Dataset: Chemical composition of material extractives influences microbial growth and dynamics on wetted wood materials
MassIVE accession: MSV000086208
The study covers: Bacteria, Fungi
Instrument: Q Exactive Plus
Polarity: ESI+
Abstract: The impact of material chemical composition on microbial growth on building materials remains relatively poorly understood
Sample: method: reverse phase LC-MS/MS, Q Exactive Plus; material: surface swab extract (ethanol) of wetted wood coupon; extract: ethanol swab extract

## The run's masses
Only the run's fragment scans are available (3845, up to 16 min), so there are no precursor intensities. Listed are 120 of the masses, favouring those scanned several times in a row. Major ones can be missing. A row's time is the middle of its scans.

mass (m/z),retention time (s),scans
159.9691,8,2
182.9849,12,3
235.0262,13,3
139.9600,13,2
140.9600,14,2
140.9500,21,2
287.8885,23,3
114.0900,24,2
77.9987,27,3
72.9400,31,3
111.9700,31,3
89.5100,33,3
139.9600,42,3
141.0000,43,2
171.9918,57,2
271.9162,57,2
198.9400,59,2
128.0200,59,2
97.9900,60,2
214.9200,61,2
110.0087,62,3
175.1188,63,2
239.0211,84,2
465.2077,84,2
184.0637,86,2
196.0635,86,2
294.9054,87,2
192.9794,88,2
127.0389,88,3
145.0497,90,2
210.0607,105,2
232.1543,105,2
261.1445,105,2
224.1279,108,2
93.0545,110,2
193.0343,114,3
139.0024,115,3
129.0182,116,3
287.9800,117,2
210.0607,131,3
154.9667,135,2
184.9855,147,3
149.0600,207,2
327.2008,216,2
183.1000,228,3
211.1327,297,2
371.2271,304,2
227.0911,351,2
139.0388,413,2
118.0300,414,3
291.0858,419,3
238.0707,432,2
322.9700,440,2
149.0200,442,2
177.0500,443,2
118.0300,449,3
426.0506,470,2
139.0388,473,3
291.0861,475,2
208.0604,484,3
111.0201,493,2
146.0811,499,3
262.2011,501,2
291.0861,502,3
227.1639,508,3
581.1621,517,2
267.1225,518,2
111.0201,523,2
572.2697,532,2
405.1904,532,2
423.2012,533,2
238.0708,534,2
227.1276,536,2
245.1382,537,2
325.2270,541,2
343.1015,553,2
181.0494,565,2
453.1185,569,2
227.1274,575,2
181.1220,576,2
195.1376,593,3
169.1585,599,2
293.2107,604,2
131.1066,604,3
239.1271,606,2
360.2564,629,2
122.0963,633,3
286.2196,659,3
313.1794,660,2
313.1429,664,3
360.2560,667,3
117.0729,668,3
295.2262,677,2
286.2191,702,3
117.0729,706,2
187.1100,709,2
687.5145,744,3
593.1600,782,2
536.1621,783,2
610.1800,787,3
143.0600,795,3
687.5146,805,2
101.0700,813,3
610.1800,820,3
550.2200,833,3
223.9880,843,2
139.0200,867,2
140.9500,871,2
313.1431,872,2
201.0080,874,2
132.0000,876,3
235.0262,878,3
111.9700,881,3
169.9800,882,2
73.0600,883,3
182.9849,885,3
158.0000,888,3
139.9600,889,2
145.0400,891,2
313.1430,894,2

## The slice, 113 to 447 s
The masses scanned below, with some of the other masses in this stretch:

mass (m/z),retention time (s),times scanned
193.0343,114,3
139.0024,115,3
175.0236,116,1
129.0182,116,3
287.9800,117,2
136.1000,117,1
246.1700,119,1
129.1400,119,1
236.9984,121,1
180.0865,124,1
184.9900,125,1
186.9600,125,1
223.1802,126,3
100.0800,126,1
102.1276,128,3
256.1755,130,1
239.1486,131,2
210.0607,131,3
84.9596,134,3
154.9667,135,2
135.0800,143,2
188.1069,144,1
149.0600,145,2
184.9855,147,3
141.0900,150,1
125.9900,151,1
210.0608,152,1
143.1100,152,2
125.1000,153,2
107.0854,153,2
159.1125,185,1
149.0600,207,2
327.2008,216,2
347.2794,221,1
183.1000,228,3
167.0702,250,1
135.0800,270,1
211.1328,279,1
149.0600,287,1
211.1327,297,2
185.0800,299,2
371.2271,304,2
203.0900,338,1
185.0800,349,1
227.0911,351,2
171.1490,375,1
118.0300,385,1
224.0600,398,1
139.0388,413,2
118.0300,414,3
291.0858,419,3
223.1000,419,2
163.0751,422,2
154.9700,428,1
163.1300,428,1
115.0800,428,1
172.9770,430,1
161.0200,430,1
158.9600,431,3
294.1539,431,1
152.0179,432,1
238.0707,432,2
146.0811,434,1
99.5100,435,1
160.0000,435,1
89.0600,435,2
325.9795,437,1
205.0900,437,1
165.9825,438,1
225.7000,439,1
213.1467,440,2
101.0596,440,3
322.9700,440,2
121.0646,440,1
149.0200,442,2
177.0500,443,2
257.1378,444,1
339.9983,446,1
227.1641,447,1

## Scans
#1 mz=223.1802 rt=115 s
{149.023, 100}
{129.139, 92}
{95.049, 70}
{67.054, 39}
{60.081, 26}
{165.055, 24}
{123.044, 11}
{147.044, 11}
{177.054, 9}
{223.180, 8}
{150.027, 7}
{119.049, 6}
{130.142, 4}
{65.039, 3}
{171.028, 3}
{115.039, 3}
Ion C13H23N2O+, likely [M+H]+ of C13H22N2O; structure open. Estimated probability 0.96.
Possible structures for C13H22N2O [M+H]+ (probability):
  Nigragillin, CC=CC=CC(=O)N1CC(C)N(C)CC1C: 0.28
  1-(2,4,6-trimethylpiperazin-1-yl)hexa-2,4-dien-1-one, CC=CC=CC(=O)N1C(C)CN(C)CC1C: 0.10
  not listed: 0.62

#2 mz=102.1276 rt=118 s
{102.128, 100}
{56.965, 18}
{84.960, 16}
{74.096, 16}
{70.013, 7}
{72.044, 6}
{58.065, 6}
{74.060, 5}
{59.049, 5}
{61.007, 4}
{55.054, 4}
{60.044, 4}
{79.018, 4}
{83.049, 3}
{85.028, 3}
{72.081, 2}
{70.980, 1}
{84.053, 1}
Precursor loses C2H4 to 74.096. Ion formula C6H16N+; adduct and structure open.

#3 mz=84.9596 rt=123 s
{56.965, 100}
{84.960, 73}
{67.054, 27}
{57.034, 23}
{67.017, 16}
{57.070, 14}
Precursor loses CO to 56.965. No confident formula. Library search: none.

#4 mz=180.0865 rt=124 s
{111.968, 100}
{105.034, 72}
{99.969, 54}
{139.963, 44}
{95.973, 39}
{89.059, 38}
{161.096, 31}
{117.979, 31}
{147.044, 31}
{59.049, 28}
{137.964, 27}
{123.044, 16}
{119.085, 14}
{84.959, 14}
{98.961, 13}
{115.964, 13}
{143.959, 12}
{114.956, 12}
Best ion formula, uncertain: C6H14NO5+. A better scan would help confirm this. Much of the strong signal is not assigned to this ion.

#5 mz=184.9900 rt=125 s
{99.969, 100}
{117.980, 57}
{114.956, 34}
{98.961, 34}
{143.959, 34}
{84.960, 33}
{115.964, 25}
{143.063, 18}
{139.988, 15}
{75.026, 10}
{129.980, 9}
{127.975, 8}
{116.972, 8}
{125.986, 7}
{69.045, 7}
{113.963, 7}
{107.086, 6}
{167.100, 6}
Reads as inorganic or metal-containing ion. Estimated probability 0.80.

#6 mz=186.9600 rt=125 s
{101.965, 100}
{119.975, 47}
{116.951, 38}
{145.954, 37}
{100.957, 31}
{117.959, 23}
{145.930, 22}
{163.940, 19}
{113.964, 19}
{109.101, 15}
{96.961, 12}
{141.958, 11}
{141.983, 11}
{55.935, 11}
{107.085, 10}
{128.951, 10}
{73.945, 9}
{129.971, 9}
Reads as inorganic or metal-containing ion. Estimated probability 0.80.

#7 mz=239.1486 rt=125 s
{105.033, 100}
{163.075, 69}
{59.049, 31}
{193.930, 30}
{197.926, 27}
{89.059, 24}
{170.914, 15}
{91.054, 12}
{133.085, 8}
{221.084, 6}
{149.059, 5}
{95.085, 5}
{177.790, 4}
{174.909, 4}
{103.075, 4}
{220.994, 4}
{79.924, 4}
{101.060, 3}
Tentatively pentaethylene glycol, OCCOCCOCCOCCOCCO or a related isomer (C10H22O6, [M+H]+). Estimated probability 0.59.
Possible structures for C10H22O6 [M+H]+ (probability):
  pentaethylene glycol, OCCOCCOCCOCCOCCO: 0.50
  not listed: 0.50

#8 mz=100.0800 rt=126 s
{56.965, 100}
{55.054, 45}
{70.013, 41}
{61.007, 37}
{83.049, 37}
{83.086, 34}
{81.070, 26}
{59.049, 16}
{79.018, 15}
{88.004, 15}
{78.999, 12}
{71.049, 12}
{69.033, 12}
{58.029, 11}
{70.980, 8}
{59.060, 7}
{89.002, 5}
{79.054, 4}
No confident formula. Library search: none.

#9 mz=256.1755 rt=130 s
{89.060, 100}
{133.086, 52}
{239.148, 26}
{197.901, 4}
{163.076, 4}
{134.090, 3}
Appears at about the same time as scan 7, and together they fit one molecule, C10H22O6, as [M+H]+ there and [M+NH4]+ here. Precursor loses NH3 to 239.148. [M+NH4]+ of C10H22O6, probably pentaethylene glycol, OCCOCCOCCOCCOCCO. Estimated probability 0.89. Likely class: Organooxygen compounds.
Possible structures for C10H22O6 [M+NH4]+ (probability):
  pentaethylene glycol, OCCOCCOCCOCCOCCO: 0.89
  not listed: 0.11

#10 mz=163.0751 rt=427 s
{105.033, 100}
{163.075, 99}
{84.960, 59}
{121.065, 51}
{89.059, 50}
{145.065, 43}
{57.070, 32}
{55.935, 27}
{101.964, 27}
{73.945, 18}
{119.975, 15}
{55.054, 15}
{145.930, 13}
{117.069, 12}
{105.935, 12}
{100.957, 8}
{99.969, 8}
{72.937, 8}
Precursor loses H2O to 145.065, C2H2O to 121.065, CH2O2 to 117.069. Ion C10H11O2+, likely [M+H]+ of C10H10O2; structure open.

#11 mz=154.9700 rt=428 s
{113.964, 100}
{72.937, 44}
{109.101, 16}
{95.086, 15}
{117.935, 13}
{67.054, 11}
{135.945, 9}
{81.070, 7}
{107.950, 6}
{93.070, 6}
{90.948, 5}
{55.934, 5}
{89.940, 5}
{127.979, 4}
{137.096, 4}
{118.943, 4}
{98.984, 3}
Reads as inorganic or metal-containing ion. Estimated probability 0.80.

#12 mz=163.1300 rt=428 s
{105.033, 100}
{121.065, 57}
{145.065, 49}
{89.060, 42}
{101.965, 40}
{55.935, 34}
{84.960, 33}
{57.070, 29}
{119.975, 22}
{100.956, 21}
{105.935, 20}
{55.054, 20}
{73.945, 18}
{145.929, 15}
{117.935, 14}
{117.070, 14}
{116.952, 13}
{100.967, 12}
By mass alone: 89.060 C4H9O2+. No confident formula. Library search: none.

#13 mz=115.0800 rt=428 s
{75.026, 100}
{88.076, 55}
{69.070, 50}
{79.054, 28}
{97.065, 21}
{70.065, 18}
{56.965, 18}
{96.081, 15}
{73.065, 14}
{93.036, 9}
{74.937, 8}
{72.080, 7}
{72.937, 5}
No confident formula. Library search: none.

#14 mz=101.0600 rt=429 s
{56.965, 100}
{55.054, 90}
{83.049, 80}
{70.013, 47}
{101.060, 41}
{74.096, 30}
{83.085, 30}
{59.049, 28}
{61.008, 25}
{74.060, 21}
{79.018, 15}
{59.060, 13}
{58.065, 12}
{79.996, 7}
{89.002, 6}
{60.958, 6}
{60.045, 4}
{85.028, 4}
Precursor loses H2O to 83.049, C2H2O to 59.049, CH2O2 to 55.054. Ion formula C5H9O2+; adduct and structure open. May be an in-source fragment.

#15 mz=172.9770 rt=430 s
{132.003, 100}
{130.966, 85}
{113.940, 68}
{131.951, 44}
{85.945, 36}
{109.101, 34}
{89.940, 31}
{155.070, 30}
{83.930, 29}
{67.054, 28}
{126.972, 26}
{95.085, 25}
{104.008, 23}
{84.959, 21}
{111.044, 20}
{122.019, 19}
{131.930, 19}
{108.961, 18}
Likely iron adduct ion: FeC4H7NO3+. Estimated probability 0.96.

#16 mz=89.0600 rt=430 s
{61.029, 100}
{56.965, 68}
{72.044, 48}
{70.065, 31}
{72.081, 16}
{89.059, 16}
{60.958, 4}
Precursor loses C2H4 to 61.029. By mass alone: 61.029 C2H5O2+. No confident formula. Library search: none.

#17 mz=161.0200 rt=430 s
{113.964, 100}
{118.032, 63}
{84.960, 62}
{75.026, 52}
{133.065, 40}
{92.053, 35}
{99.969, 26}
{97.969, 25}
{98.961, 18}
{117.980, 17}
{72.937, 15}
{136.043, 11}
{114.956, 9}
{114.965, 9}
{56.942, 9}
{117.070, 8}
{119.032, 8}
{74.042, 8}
Best ion formula, uncertain: C7H6NaO3+. Another ion of the same compound would help confirm this. Much of the strong signal is not assigned to this ion.

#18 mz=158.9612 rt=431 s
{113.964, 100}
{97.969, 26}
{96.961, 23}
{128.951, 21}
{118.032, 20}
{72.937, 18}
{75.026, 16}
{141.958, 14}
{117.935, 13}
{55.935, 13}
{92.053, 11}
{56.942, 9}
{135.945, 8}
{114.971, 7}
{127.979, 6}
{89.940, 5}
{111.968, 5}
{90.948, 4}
Reads as inorganic or metal-containing ion. Estimated probability 0.80.

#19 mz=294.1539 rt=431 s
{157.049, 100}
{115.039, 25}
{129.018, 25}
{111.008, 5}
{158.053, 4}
[M+NH4]+ of C12H20O7, probably Triethyl citrate, CCOC(=O)CC(O)(CC(=O)OCC)C(=O)OCC. Estimated probability 0.87.
Possible structures for C12H20O7 [M+NH4]+ (probability):
  Triethyl citrate, CCOC(=O)CC(O)(CC(=O)OCC)C(=O)OCC: 0.87
  not listed: 0.13

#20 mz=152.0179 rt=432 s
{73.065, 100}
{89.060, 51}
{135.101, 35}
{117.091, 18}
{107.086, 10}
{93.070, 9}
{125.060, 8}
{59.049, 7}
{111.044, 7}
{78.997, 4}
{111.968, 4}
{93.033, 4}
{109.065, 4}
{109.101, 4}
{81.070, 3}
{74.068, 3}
No confident formula. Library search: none.

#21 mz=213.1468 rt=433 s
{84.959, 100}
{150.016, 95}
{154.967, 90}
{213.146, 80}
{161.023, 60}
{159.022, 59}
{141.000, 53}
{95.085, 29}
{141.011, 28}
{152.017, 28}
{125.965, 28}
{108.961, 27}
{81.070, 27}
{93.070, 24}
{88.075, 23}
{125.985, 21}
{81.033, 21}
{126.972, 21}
Ion formula C10H22NaO3+; adduct and structure open. Another ion of the same compound would help confirm this. Much of the strong signal is not assigned to this ion.

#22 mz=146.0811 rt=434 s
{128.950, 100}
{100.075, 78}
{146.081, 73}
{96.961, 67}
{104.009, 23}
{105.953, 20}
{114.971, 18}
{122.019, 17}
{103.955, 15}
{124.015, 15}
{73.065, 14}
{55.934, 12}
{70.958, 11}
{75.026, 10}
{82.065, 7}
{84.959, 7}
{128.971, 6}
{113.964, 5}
Precursor loses CH2O2 to 100.075. Ion C6H12NO3+, likely [M+H]+ of C6H11NO3; structure open. Much of the strong signal is not assigned to this ion.

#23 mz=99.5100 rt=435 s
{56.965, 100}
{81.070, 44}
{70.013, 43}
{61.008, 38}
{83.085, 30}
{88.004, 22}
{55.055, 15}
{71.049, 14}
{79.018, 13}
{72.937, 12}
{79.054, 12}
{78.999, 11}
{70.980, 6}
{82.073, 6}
No confident formula. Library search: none.

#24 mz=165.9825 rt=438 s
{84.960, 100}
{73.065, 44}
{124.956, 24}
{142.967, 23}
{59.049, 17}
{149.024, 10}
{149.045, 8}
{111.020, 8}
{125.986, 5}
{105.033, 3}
Reads as inorganic or metal-containing ion. Estimated probability 0.80.

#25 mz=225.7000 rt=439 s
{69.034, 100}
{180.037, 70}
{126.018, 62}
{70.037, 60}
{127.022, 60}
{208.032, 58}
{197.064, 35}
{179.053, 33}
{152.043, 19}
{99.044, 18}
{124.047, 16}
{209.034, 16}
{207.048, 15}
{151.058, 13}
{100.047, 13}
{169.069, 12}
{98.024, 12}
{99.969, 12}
No confident formula. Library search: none.

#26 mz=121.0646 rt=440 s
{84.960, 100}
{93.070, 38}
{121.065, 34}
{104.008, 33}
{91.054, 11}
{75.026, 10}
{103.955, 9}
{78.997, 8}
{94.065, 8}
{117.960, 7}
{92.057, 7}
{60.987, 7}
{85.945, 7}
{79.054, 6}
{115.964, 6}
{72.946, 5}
Precursor loses CO to 93.070, CH2O to 91.054. Ion formula C8H9O+; adduct and structure open. A better scan would help confirm this. Much of the strong signal is not assigned to this ion.

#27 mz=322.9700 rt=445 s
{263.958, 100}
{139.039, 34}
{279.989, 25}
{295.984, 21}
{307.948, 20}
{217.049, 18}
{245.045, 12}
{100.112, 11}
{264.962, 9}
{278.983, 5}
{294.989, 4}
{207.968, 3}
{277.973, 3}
Reads as inorganic or metal-containing ion. Estimated probability 0.80.

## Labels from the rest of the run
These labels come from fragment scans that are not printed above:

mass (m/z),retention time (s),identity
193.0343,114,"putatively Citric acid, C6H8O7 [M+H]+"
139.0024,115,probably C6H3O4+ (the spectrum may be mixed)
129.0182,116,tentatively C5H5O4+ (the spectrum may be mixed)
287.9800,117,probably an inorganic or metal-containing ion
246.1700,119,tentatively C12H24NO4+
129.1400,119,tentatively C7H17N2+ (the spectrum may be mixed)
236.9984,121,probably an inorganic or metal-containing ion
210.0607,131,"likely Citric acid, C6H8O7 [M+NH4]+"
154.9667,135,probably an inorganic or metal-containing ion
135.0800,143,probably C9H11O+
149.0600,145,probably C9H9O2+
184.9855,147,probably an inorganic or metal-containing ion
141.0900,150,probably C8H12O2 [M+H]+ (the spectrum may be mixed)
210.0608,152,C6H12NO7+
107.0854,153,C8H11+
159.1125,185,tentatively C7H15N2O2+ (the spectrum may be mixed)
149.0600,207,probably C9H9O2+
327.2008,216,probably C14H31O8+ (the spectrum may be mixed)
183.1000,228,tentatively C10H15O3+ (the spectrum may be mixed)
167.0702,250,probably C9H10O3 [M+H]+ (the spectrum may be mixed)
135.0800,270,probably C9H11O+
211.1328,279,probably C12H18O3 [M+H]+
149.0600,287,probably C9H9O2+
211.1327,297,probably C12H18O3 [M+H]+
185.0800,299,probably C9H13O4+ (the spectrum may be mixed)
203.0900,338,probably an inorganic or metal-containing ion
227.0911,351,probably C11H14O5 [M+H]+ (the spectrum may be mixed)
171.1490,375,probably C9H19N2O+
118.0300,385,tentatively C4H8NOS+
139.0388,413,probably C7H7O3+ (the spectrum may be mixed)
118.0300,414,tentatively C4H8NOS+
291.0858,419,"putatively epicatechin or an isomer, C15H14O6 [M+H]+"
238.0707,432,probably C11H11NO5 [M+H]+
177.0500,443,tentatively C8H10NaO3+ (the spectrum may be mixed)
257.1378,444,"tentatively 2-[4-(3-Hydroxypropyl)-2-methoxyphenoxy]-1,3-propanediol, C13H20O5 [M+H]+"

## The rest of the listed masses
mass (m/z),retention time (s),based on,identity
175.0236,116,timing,probably [M+H-H2O]+ of the molecule that gives 193.0343 (putatively Citric acid)
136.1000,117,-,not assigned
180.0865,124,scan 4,tentatively C6H14NO5+ (the spectrum may be mixed)
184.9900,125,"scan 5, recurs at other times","probably an inorganic or metal-containing ion (perhaps background, or a peak's tail)"
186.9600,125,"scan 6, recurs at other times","probably an inorganic or metal-containing ion (perhaps background, or a peak's tail)"
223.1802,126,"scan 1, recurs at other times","probably C13H22N2O [M+H]+ (perhaps background, or a peak's tail)"
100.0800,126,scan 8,not assigned
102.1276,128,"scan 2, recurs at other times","probably C6H16N+ (perhaps background, or a peak's tail)"
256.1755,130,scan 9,"likely pentaethylene glycol, C10H22O6 [M+NH4]+, usually a lab contaminant"
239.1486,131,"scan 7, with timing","probably [M+H]+ of the molecule that gives 256.1755 (likely pentaethylene glycol), usually a lab contaminant"
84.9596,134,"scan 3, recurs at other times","not assigned (perhaps background, or a peak's tail)"
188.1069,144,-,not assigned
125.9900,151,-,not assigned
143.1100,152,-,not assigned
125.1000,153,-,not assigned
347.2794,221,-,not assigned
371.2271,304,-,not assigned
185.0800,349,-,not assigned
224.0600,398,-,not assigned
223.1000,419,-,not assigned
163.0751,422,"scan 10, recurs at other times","probably C10H10O2 [M+H]+ (perhaps background, or a peak's tail)"
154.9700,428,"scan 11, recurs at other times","probably an inorganic or metal-containing ion (perhaps background, or a peak's tail)"
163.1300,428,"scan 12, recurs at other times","not assigned (perhaps background, or a peak's tail)"
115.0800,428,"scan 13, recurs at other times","not assigned (perhaps background, or a peak's tail)"
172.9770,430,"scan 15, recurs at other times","probably an iron adduct ion (perhaps background, or a peak's tail)"
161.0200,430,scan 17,tentatively C7H6NaO3+ (the spectrum may be mixed)
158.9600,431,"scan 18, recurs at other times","probably an inorganic or metal-containing ion (perhaps background, or a peak's tail)"
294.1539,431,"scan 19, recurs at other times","likely Triethyl citrate, C12H20O7 [M+NH4]+, usually a lab contaminant (perhaps background, or a peak's tail)"
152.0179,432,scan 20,not assigned
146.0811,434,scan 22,probably C6H11NO3 [M+H]+ (the spectrum may be mixed)
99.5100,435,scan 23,not assigned
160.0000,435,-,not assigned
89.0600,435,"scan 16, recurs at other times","not assigned (perhaps background, or a peak's tail)"
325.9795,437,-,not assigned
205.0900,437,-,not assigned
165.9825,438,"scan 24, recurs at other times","probably an inorganic or metal-containing ion (perhaps background, or a peak's tail)"
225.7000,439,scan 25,not assigned
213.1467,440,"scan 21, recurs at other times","probably C10H22NaO3+ (the spectrum may be mixed) (perhaps background, or a peak's tail)"
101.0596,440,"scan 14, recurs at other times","probably C5H9O2+ (perhaps background, or a peak's tail)"
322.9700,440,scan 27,probably an inorganic or metal-containing ion
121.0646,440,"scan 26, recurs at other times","probably C8H9O+ (the spectrum may be mixed) (perhaps background, or a peak's tail)"
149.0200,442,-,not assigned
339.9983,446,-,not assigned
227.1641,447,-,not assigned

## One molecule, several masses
- At 114 s, 2 masses probably come from one molecule, putatively Citric acid (C6H8O7): 193.0343 [M+H]+ and 175.0236 [M+H-H2O]+.
- At 130 s, 2 masses probably come from one molecule, likely pentaethylene glycol (C10H22O6), usually a lab contaminant: 256.1755 [M+NH4]+ and 239.1486 [M+H]+.